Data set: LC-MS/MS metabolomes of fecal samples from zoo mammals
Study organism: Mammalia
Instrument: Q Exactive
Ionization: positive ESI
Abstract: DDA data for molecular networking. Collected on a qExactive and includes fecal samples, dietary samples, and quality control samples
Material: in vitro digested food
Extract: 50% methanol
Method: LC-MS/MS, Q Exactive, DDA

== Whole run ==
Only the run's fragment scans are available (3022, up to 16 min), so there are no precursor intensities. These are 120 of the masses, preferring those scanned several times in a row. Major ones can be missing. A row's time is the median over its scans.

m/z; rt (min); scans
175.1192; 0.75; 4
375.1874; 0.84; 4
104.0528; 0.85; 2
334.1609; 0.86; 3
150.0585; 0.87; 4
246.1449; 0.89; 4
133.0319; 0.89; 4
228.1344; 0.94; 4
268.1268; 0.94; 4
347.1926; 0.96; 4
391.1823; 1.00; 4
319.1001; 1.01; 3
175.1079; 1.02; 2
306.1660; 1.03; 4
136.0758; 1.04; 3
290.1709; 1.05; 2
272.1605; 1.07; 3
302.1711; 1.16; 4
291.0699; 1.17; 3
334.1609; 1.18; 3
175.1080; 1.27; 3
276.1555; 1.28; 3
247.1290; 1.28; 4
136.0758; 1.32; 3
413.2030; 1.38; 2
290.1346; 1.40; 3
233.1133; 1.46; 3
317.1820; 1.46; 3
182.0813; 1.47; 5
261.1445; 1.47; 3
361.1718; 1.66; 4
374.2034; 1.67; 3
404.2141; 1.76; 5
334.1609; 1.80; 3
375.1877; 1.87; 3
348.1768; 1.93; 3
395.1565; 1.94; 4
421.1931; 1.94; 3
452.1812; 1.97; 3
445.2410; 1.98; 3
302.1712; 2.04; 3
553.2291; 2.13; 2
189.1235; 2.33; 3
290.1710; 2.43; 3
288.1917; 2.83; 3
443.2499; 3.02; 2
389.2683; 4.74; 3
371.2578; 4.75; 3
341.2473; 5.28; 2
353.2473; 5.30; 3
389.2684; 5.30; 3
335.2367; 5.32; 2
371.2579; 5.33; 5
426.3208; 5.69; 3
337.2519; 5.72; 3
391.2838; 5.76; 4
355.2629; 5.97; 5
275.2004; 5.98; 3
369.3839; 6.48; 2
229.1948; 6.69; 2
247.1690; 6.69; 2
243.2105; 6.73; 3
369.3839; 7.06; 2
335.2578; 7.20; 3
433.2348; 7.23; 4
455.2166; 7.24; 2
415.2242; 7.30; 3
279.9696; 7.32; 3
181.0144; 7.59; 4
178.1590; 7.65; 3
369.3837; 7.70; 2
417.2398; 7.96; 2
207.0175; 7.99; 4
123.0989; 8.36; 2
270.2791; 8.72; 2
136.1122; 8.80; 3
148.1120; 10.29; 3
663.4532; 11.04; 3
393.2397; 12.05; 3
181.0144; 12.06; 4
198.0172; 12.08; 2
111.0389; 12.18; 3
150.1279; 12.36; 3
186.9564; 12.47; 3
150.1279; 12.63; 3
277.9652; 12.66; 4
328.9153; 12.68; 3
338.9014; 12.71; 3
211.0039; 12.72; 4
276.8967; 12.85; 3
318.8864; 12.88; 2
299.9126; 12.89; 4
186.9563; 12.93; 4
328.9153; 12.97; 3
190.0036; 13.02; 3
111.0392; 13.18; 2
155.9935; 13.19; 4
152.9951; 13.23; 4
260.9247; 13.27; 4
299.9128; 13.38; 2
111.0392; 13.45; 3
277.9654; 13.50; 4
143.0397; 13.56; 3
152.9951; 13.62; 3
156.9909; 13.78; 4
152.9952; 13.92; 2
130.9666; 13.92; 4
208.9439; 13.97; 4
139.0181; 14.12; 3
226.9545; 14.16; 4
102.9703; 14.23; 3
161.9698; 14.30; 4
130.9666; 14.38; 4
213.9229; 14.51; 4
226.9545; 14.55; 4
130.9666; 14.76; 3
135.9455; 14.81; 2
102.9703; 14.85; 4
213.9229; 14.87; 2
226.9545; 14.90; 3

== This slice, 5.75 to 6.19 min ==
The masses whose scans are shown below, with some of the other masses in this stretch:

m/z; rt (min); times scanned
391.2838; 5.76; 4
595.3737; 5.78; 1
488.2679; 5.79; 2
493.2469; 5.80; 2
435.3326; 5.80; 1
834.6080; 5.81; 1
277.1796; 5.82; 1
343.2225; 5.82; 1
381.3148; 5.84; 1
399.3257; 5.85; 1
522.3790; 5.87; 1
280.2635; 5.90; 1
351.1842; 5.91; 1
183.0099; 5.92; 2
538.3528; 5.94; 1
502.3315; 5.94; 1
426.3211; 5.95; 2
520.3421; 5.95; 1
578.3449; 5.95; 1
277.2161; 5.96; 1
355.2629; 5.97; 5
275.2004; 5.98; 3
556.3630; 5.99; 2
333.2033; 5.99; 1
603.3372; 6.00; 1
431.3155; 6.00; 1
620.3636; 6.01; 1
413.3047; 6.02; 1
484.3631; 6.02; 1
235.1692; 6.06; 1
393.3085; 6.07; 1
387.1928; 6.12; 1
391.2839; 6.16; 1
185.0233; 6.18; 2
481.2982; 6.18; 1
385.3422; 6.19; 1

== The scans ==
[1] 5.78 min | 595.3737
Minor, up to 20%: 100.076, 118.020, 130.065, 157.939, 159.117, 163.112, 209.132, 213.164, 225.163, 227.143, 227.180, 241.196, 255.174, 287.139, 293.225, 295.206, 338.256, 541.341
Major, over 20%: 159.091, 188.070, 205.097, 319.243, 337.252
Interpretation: C35H50N2O6, seen as [M+H]+. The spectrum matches Trp-CA, CC(CCC(=O)NC(Cc1c[nH]c2ccccc12)C(=O)O)C1CCC2C3C(O)CC4CC(O)CCC4(C)C3CC(O)C12C (MSI level 2).
Peaks: 100.076 C5H10NO+ | 130.065 C9H8N+ indolylmethyl (quinolinium) | 159.091 C10H11N2+ tryptophan immonium | 159.117 C12H15+ | 188.070 C11H10NO2+ (piece *C(Cc1c[nH]c2ccccc12)C(=O)O) | 205.097 C11H13N2O2+ (piece *NC(Cc1c[nH]c2ccccc12)C(=O)O) | 209.132 C16H17+ | 213.164 C16H21+ | 227.143 C16H19O+ | 227.180 C17H23+ | 255.174 C18H23O+ | 287.139 C16H19N2O3+ (piece *C(C)CCC(=O)NC(Cc1c[nH]c2ccccc12)C(=O)O) | 293.225 C22H29+ | 295.206 C21H27O+ | 319.243 C24H31+ | 337.252 C24H33O+ | 541.341 C35H45N2O3+

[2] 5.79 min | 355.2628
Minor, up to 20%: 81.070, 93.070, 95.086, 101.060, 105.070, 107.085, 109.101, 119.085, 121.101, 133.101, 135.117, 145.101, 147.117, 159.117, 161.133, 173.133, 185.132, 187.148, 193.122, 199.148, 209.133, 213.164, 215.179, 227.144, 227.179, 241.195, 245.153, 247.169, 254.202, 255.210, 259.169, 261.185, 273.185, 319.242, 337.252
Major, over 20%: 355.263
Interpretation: The ion is C24H35O2+. (p = 1.00).
Peaks: 81.070 C6H9+ | 93.070 C7H9+ | 95.086 C7H11+ | 101.060 C5H9O2+ | 105.070 C8H9+ | 107.085 C8H11+ | 109.101 C8H13+ | 119.085 C9H11+ | 121.101 C9H13+ | 133.101 C10H13+ | 135.117 C10H15+ | 145.101 C11H13+ | 147.117 C11H15+ | 159.117 C12H15+ | 161.133 C12H17+ | 173.133 C13H17+ | 185.132 C14H17+ | 187.148 C14H19+ | 193.122 C12H17O2+ | 199.148 C15H19+ | 209.133 C16H17+ | 213.164 C16H21+ | 215.179 C16H23+ | 227.144 C16H19O+ | 227.179 C17H23+ | 241.195 C18H25+ | 245.153 C16H21O2+ | 247.169 C16H23O2+ | 254.202 C19H26+• | 255.210 C19H27+ | 259.169 C17H23O2+ | 261.185 C17H25O2+ | 273.185 C18H25O2+ | 319.242 C24H31+ | 337.252 C24H33O+ | 355.263 C24H35O2+ precursor

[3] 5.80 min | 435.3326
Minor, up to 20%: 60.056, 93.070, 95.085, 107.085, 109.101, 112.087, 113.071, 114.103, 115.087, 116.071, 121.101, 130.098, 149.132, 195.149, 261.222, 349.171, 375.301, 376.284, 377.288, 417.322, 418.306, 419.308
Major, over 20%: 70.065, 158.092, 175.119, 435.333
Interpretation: C24H43N4O3+; most likely C24H42N4O3 as [M+H]+. No structure assigned. (p = 0.98). Class: Carboxylic acids and derivatives.
Peaks: 70.065 C4H8N+ | 112.087 C5H10N3+ | 114.103 C5H12N3+ | 115.087 C5H11N2O+ | 116.071 C5H10NO2+ | 158.092 C6H12N3O2+ | 175.119 C6H15N4O2+ | 261.222 C18H29O+ | 375.301 C23H39N2O2+ | 376.284 C23H38NO3+ | 417.322 C24H41N4O2+ | 418.306 C24H40N3O3+ | 435.333 C24H43N4O3+ precursor

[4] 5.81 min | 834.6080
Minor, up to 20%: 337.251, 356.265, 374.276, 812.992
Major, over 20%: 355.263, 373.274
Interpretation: The ion is C48H84NO10+. (p = 0.95).
Peaks: 355.263 C24H35O2+ | 373.274 C24H37O3+

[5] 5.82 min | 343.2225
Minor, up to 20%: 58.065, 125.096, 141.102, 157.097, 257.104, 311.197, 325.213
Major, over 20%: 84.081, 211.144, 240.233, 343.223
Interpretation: C17H31N2O5+; most likely C17H30N2O5 as [M+H]+. No structure assigned. (p = 0.82).
Peaks: 84.081 C5H10N+ | 141.102 C7H13N2O+ | 157.097 C7H13N2O2+ | 211.144 C11H19N2O2+ | 240.233 C15H30NO+ | 311.197 C16H27N2O4+ | 325.213 C17H29N2O4+ | 343.223 C17H31N2O5+ precursor

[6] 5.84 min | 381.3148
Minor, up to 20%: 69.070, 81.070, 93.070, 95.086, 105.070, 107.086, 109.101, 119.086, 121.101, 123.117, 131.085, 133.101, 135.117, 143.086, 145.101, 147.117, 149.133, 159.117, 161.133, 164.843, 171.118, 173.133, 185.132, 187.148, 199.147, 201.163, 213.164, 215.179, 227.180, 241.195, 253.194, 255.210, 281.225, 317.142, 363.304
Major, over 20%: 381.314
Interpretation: The ion is C27H41O+. (p = 1.00).
Peaks: 69.070 C5H9+ | 81.070 C6H9+ | 93.070 C7H9+ | 95.086 C7H11+ | 105.070 C8H9+ | 107.086 C8H11+ | 109.101 C8H13+ | 119.086 C9H11+ | 121.101 C9H13+ | 123.117 C9H15+ | 131.085 C10H11+ | 133.101 C10H13+ | 135.117 C10H15+ | 143.086 C11H11+ | 145.101 C11H13+ | 147.117 C11H15+ | 149.133 C11H17+ | 159.117 C12H15+ | 161.133 C12H17+ | 171.118 C13H15+ | 173.133 C13H17+ | 185.132 C14H17+ | 187.148 C14H19+ | 201.163 C15H21+ | 213.164 C16H21+ | 215.179 C16H23+ | 227.180 C17H23+ | 241.195 C18H25+ | 253.194 C19H25+ | 363.304 C27H39+ | 381.314 C27H41O+ precursor

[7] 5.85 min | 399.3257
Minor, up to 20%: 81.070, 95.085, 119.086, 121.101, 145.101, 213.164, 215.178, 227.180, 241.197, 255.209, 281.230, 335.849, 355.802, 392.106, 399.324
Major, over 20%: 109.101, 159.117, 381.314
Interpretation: The ion is C27H43O2+. (p = 0.99).
Peaks: 81.070 C6H9+ | 95.085 C7H11+ | 109.101 C8H13+ | 119.086 C9H11+ | 121.101 C9H13+ | 145.101 C11H13+ | 159.117 C12H15+ | 213.164 C16H21+ | 215.178 C16H23+ | 227.180 C17H23+ | 381.314 C27H41O+ | 399.324 C27H43O2+ precursor

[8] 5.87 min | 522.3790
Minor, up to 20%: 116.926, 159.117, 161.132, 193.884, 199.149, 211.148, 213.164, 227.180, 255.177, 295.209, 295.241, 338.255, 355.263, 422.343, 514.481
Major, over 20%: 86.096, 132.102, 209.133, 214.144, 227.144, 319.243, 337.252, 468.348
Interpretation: The ion is C30H52NO6+. (p = 1.00). Class: Steroids and steroid derivatives.
Peaks: 86.096 C5H12N+ | 132.102 C6H14NO2+ | 159.117 C12H15+ | 161.132 C12H17+ | 199.149 C15H19+ | 209.133 C16H17+ | 213.164 C16H21+ | 214.144 C11H20NO3+ | 227.144 C16H19O+ | 227.180 C17H23+ | 422.343 C29H44NO+ | 468.348 C30H46NO3+

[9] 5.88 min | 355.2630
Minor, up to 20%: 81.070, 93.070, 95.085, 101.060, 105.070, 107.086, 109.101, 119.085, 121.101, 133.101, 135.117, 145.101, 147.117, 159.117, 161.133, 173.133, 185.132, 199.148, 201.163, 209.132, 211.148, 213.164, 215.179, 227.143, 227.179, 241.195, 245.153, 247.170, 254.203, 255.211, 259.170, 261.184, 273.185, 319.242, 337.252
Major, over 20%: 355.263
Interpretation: The ion is C24H35O2+. Possibly formed in the source. (p = 1.00).
Peaks: 81.070 C6H9+ | 93.070 C7H9+ | 95.085 C7H11+ | 101.060 C5H9O2+ | 105.070 C8H9+ | 107.086 C8H11+ | 109.101 C8H13+ | 119.085 C9H11+ | 121.101 C9H13+ | 133.101 C10H13+ | 135.117 C10H15+ | 145.101 C11H13+ | 147.117 C11H15+ | 159.117 C12H15+ | 161.133 C12H17+ | 173.133 C13H17+ | 185.132 C14H17+ | 199.148 C15H19+ | 201.163 C15H21+ | 209.132 C16H17+ | 211.148 C16H19+ | 213.164 C16H21+ | 215.179 C16H23+ | 227.143 C16H19O+ | 227.179 C17H23+ | 241.195 C18H25+ | 245.153 C16H21O2+ | 247.170 C16H23O2+ | 254.203 C19H26+• | 255.211 C19H27+ | 259.170 C17H23O2+ | 261.184 C17H25O2+ | 273.185 C18H25O2+ | 319.242 C24H31+ | 337.252 C24H33O+ | 355.263 C24H35O2+ precursor

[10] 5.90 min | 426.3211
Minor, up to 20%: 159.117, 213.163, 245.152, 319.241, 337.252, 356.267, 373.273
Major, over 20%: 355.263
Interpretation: Level 2: cholic acid | C24H40O5 | [M+NH4]+ | CC(CCC(=O)O)C1CCC2C3C(O)CC4CC(O)CCC4(C)C3CC(O)C12C.
Peaks: 213.163 C16H21+ | 337.252 C24H33O+ | 355.263 C24H35O2+

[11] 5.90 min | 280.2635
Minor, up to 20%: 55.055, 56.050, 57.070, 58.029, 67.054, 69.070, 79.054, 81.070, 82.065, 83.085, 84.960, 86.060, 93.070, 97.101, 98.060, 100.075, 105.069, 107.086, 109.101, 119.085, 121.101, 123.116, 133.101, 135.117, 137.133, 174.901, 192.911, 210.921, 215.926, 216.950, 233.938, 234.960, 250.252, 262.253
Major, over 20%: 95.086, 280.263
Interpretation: The ion is C18H34NO+. (p = 0.98).
Peaks: 55.055 C4H7+ | 56.050 C3H6N+ | 57.070 C4H9+ | 58.029 C2H4NO+ | 67.054 C5H7+ | 69.070 C5H9+ | 79.054 C6H7+ | 81.070 C6H9+ | 82.065 C5H8N+ | 83.085 C6H11+ | 86.060 C4H8NO+ | 93.070 C7H9+ | 95.086 C7H11+ | 97.101 C7H13+ | 98.060 C5H8NO+ | 100.075 C5H10NO+ | 105.069 C8H9+ | 107.086 C8H11+ | 109.101 C8H13+ | 119.085 C9H11+ | 121.101 C9H13+ | 123.116 C9H15+ | 133.101 C10H13+ | 135.117 C10H15+ | 137.133 C10H17+ | 250.252 C17H32N+ | 262.253 C18H32N+ | 280.263 C18H34NO+ precursor

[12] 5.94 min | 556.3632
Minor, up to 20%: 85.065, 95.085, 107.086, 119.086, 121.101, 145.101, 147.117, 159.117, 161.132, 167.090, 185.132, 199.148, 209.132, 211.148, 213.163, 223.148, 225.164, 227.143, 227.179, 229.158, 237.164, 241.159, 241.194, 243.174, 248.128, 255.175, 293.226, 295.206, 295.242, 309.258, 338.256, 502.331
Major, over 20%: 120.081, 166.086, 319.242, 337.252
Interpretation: Putatively Phe-CA (C33H49NO6, [M+H]+): CC(CCC(=O)NC(Cc1ccccc1)C(=O)O)C1CCC2C3C(O)CC4CC(O)CCC4(C)C3CC(O)C12C.
Peaks: 95.085 C7H11+ | 107.086 C8H11+ | 119.086 C9H11+ | 120.081 C8H10N+ phenylalanine immonium | 145.101 C11H13+ | 147.117 C11H15+ | 159.117 C12H15+ | 161.132 C12H17+ | 166.086 C9H12NO2+ (piece *NC(Cc1ccccc1)C(=O)O) | 185.132 C14H17+ | 199.148 C15H19+ | 209.132 C16H17+ | 211.148 C16H19+ | 213.163 C16H21+ | 223.148 C17H19+ | 225.164 C17H21+ | 227.143 C16H19O+ | 227.179 C17H23+ | 229.158 C16H21O+ | 237.164 C18H21+ | 241.159 C17H21O+ | 241.194 C18H25+ | 243.174 C17H23O+ | 248.128 C14H18NO3+ (piece *C(C)CCC(=O)NC(Cc1ccccc1)C(=O)O) | 255.175 C18H23O+ | 293.226 C22H29+ | 295.206 C21H27O+ | 295.242 C22H31+ | 309.258 C23H33+ | 319.242 C24H31+ | 337.252 C24H33O+ | 502.331 C33H44NO3+

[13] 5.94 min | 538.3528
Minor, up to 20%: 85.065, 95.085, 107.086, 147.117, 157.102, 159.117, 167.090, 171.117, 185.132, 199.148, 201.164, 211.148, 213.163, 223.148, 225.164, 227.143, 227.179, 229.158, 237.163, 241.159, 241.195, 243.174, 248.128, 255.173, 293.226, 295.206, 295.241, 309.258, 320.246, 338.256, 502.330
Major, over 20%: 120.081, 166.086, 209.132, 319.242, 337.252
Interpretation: Elutes with scan 12, and the two masses fit one molecule, C33H49NO6, as [M+H]+ there and [M+H-H2O]+ here. That would make the ion C33H48NO5+.
Peaks: 107.086 C8H11+ | 120.081 C8H10N+ | 159.117 C12H15+ | 166.086 C9H12NO2+ | 199.148 C15H19+ | 209.132 C16H17+ | 211.148 C16H19+ | 213.163 C16H21+ | 225.164 C17H21+ | 227.143 C16H19O+ | 227.179 C17H23+ | 241.195 C18H25+ | 248.128 C14H18NO3+ | 255.173 C18H23O+ | 293.226 C22H29+ | 295.206 C21H27O+ | 295.241 C22H31+ | 319.242 C24H31+ | 337.252 C24H33O+ | 502.330 C33H44NO3+

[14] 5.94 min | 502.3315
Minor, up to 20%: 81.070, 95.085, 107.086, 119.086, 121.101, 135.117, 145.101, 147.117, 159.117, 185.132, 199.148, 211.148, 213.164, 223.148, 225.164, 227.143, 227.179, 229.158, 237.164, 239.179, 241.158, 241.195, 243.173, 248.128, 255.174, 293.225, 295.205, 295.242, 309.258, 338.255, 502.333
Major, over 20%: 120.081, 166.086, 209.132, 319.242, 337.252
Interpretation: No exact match. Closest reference: Phe-DCA, CC(CCC(=O)NC(Cc1ccccc1)C(=O)O)C1CCC2C3CCC4CC(O)CCC4(C)C3CC(O)C12C ([M+H-2H2O]+ 504.3472), shifted by -2.0157 (-H2). 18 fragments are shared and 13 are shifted. Ion formula C33H44NO3+. The scaffold is a hypothesis.
Peaks: 81.070 C6H9+ | 95.085 C7H11+ | 107.086 C8H11+ | 119.086 C9H11+ | 120.081 C8H10N+ | 121.101 C9H13+ | 135.117 C10H15+ | 145.101 C11H13+ | 147.117 C11H15+ | 159.117 C12H15+ | 166.086 C9H12NO2+ | 185.132 C14H17+ | 199.148 C15H19+ | 209.132 C16H17+ | 211.148 C16H19+ | 213.164 C16H21+ | 223.148 C17H19+ | 225.164 C17H21+ | 227.143 C16H19O+ | 227.179 C17H23+ | 229.158 C16H21O+ | 237.164 C18H21+ | 239.179 C18H23+ | 241.158 C17H21O+ | 241.195 C18H25+ | 248.128 C14H18NO3+ | 295.205 C21H27O+ | 319.242 C24H31+ | 337.252 C24H33O+ | 502.333 C33H44NO3+ precursor

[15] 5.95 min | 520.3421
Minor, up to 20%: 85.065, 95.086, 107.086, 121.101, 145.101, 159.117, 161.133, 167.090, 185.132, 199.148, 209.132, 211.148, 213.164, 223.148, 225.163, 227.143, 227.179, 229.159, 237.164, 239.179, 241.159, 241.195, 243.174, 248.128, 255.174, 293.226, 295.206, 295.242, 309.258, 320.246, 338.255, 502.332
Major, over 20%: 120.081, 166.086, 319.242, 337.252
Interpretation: Comes out with scan 12, and together they fit one molecule, C33H49NO6, as [M+H]+ there and [M+H-2H2O]+ here. Phe-CA, C33H49NO6, [M+H-2H2O]+, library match (level 2). SMILES CC(CCC(=O)NC(Cc1ccccc1)C(=O)O)C1CCC2C3C(O)CC4CC(O)CCC4(C)C3CC(O)C12C Ambiguous: Phe-gMCA (CC(CCC(=O)NC(Cc1ccccc1)C(=O)O)C1CCC2C3C(O)C(O)C4CC(O)CCC4(C)C3CCC12C) fits too.
Peaks: 95.086 C7H11+ | 107.086 C8H11+ | 120.081 C8H10N+ | 145.101 C11H13+ | 159.117 C12H15+ | 161.133 C12H17+ | 166.086 C9H12NO2+ | 185.132 C14H17+ | 199.148 C15H19+ | 209.132 C16H17+ | 211.148 C16H19+ | 213.164 C16H21+ | 223.148 C17H19+ | 225.163 C17H21+ | 227.143 C16H19O+ | 227.179 C17H23+ | 229.159 C16H21O+ | 237.164 C18H21+ | 241.159 C17H21O+ | 241.195 C18H25+ | 243.174 C17H23O+ | 248.128 C14H18NO3+ | 255.174 C18H23O+ | 293.226 C22H29+ | 295.206 C21H27O+ | 295.242 C22H31+ | 309.258 C23H33+ | 319.242 C24H31+ | 337.252 C24H33O+ | 502.332 C33H44NO3+

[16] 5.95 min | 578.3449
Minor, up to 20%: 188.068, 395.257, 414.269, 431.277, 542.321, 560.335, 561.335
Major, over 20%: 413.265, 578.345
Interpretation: Elutes with scan 12, and the two masses fit one molecule, C33H49NO6, as [M+H]+ there and [M+Na]+ here. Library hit: Phe-CA; C33H49NO6; [M+Na]+; CC(CCC(=O)NC(Cc1ccccc1)C(=O)O)C1CCC2C3C(O)CC4CC(O)CCC4(C)C3CC(O)C12C.
Peaks: 188.068 C9H11NNaO2+ | 395.257 C26H35O3+ | 413.265 C24H38NaO4+ | 431.277 C24H40NaO5+ | 560.335 C33H47NNaO5+ | 578.345 C33H49NNaO6+ precursor

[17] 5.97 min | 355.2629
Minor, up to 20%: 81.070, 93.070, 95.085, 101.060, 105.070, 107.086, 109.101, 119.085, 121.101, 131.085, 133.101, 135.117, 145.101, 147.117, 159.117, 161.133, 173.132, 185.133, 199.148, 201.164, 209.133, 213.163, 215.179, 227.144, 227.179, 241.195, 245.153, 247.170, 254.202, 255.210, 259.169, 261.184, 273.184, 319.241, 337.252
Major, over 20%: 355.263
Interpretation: The ion is C24H35O2+. Possibly formed in the source. (p = 1.00).
Peaks: 81.070 C6H9+ | 93.070 C7H9+ | 95.085 C7H11+ | 101.060 C5H9O2+ | 105.070 C8H9+ | 107.086 C8H11+ | 109.101 C8H13+ | 119.085 C9H11+ | 121.101 C9H13+ | 131.085 C10H11+ | 133.101 C10H13+ | 135.117 C10H15+ | 145.101 C11H13+ | 147.117 C11H15+ | 159.117 C12H15+ | 161.133 C12H17+ | 173.132 C13H17+ | 185.133 C14H17+ | 199.148 C15H19+ | 201.164 C15H21+ | 209.133 C16H17+ | 213.163 C16H21+ | 215.179 C16H23+ | 227.144 C16H19O+ | 227.179 C17H23+ | 241.195 C18H25+ | 245.153 C16H21O2+ | 247.170 C16H23O2+ | 254.202 C19H26+• | 255.210 C19H27+ | 259.169 C17H23O2+ | 261.184 C17H25O2+ | 273.184 C18H25O2+ | 337.252 C24H33O+ | 355.263 C24H35O2+ precursor

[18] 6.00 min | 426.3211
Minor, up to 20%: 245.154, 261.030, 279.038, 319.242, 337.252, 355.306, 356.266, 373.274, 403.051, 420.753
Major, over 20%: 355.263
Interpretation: Level 2: cholic acid | C24H40O5 | [M+NH4]+ | CC(CCC(=O)O)C1CCC2C3C(O)CC4CC(O)CCC4(C)C3CC(O)C12C.
Peaks: 337.252 C24H33O+ | 355.263 C24H35O2+

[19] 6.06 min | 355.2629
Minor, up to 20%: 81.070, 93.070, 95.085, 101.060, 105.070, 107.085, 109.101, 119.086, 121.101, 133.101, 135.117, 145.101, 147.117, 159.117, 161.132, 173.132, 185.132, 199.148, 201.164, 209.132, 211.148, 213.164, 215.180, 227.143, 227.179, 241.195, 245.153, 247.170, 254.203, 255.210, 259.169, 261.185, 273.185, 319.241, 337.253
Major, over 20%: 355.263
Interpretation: The ion is C24H35O2+. (p = 1.00). Class: Steroids and steroid derivatives.
Peaks: 81.070 C6H9+ | 93.070 C7H9+ | 95.085 C7H11+ | 101.060 C5H9O2+ | 105.070 C8H9+ | 107.085 C8H11+ | 109.101 C8H13+ | 119.086 C9H11+ | 121.101 C9H13+ | 133.101 C10H13+ | 135.117 C10H15+ | 145.101 C11H13+ | 147.117 C11H15+ | 159.117 C12H15+ | 161.132 C12H17+ | 173.132 C13H17+ | 185.132 C14H17+ | 199.148 C15H19+ | 201.164 C15H21+ | 209.132 C16H17+ | 211.148 C16H19+ | 213.164 C16H21+ | 215.180 C16H23+ | 227.143 C16H19O+ | 227.179 C17H23+ | 241.195 C18H25+ | 245.153 C16H21O2+ | 247.170 C16H23O2+ | 254.203 C19H26+• | 255.210 C19H27+ | 259.169 C17H23O2+ | 261.185 C17H25O2+ | 273.185 C18H25O2+ | 319.241 C24H31+ | 337.253 C24H33O+ | 355.263 C24H35O2+ precursor

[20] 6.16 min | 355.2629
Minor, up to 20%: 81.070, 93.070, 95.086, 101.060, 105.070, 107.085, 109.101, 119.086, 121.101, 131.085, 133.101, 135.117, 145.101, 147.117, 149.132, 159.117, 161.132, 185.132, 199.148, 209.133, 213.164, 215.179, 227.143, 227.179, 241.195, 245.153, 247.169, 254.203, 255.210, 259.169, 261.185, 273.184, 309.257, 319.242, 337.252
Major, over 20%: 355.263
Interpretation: The ion is C24H35O2+. (p = 1.00).
Peaks: 81.070 C6H9+ | 93.070 C7H9+ | 95.086 C7H11+ | 101.060 C5H9O2+ | 105.070 C8H9+ | 107.085 C8H11+ | 109.101 C8H13+ | 119.086 C9H11+ | 121.101 C9H13+ | 131.085 C10H11+ | 133.101 C10H13+ | 135.117 C10H15+ | 145.101 C11H13+ | 147.117 C11H15+ | 149.132 C11H17+ | 159.117 C12H15+ | 161.132 C12H17+ | 185.132 C14H17+ | 199.148 C15H19+ | 209.133 C16H17+ | 213.164 C16H21+ | 215.179 C16H23+ | 227.143 C16H19O+ | 227.179 C17H23+ | 241.195 C18H25+ | 245.153 C16H21O2+ | 247.169 C16H23O2+ | 254.203 C19H26+• | 255.210 C19H27+ | 259.169 C17H23O2+ | 261.185 C17H25O2+ | 273.184 C18H25O2+ | 309.257 C23H33+ | 319.242 C24H31+ | 337.252 C24H33O+ | 355.263 C24H35O2+ precursor

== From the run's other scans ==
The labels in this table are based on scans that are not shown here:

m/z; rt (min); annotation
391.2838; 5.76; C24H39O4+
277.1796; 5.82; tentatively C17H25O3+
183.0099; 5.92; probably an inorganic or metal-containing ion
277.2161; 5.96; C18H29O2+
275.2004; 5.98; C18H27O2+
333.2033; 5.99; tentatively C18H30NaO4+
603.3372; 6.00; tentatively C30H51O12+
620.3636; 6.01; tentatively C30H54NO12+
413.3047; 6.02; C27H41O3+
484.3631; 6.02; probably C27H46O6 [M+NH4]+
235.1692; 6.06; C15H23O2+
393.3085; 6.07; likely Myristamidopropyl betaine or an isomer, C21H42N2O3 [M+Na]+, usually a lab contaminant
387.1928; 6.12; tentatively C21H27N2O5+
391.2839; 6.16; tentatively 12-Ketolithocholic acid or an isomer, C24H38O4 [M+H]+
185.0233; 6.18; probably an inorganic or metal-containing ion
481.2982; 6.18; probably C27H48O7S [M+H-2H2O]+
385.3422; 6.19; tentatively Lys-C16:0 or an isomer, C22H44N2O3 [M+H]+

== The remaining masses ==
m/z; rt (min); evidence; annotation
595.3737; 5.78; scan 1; putatively Trp-CA, C35H50N2O6 [M+H]+
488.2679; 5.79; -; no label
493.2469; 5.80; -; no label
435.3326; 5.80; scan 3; probably C24H42N4O3 [M+H]+
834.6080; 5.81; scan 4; C48H84NO10+
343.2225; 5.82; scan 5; probably C17H30N2O5 [M+H]+
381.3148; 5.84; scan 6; C27H41O+
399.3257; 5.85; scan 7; C27H43O2+
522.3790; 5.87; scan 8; C30H52NO6+
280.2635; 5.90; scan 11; C18H34NO+
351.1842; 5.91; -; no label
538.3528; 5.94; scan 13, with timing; probably [M+H-H2O]+ of the molecule that gives 556.3630 (putatively Phe-CA)
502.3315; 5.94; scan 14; C33H44NO3+
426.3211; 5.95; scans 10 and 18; putatively cholic acid, C24H40O5 [M+NH4]+
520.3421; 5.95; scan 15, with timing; probably [M+H-2H2O]+ of the molecule that gives 556.3630 (putatively Phe-CA)
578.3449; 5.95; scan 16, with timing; probably [M+Na]+ of the molecule that gives 556.3630 (putatively Phe-CA)
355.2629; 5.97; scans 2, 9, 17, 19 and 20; C24H35O2+
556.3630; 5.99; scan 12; putatively Phe-CA, C33H49NO6 [M+H]+
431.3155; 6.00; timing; probably [M+H-2H2O]+ of the molecule that gives 484.3631 (C27H46O6)

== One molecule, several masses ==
- At 5.99 min, 4 masses probably come from one molecule, putatively Phe-CA (C33H49NO6): 556.3630 [M+H]+, 578.3449 [M+Na]+, 538.3528 [M+H-H2O]+ and 520.3421 [M+H-2H2O]+.
- At 6.02 min, 2 masses probably come from one molecule, C27H46O6: 484.3631 [M+NH4]+ and 431.3155 [M+H-2H2O]+.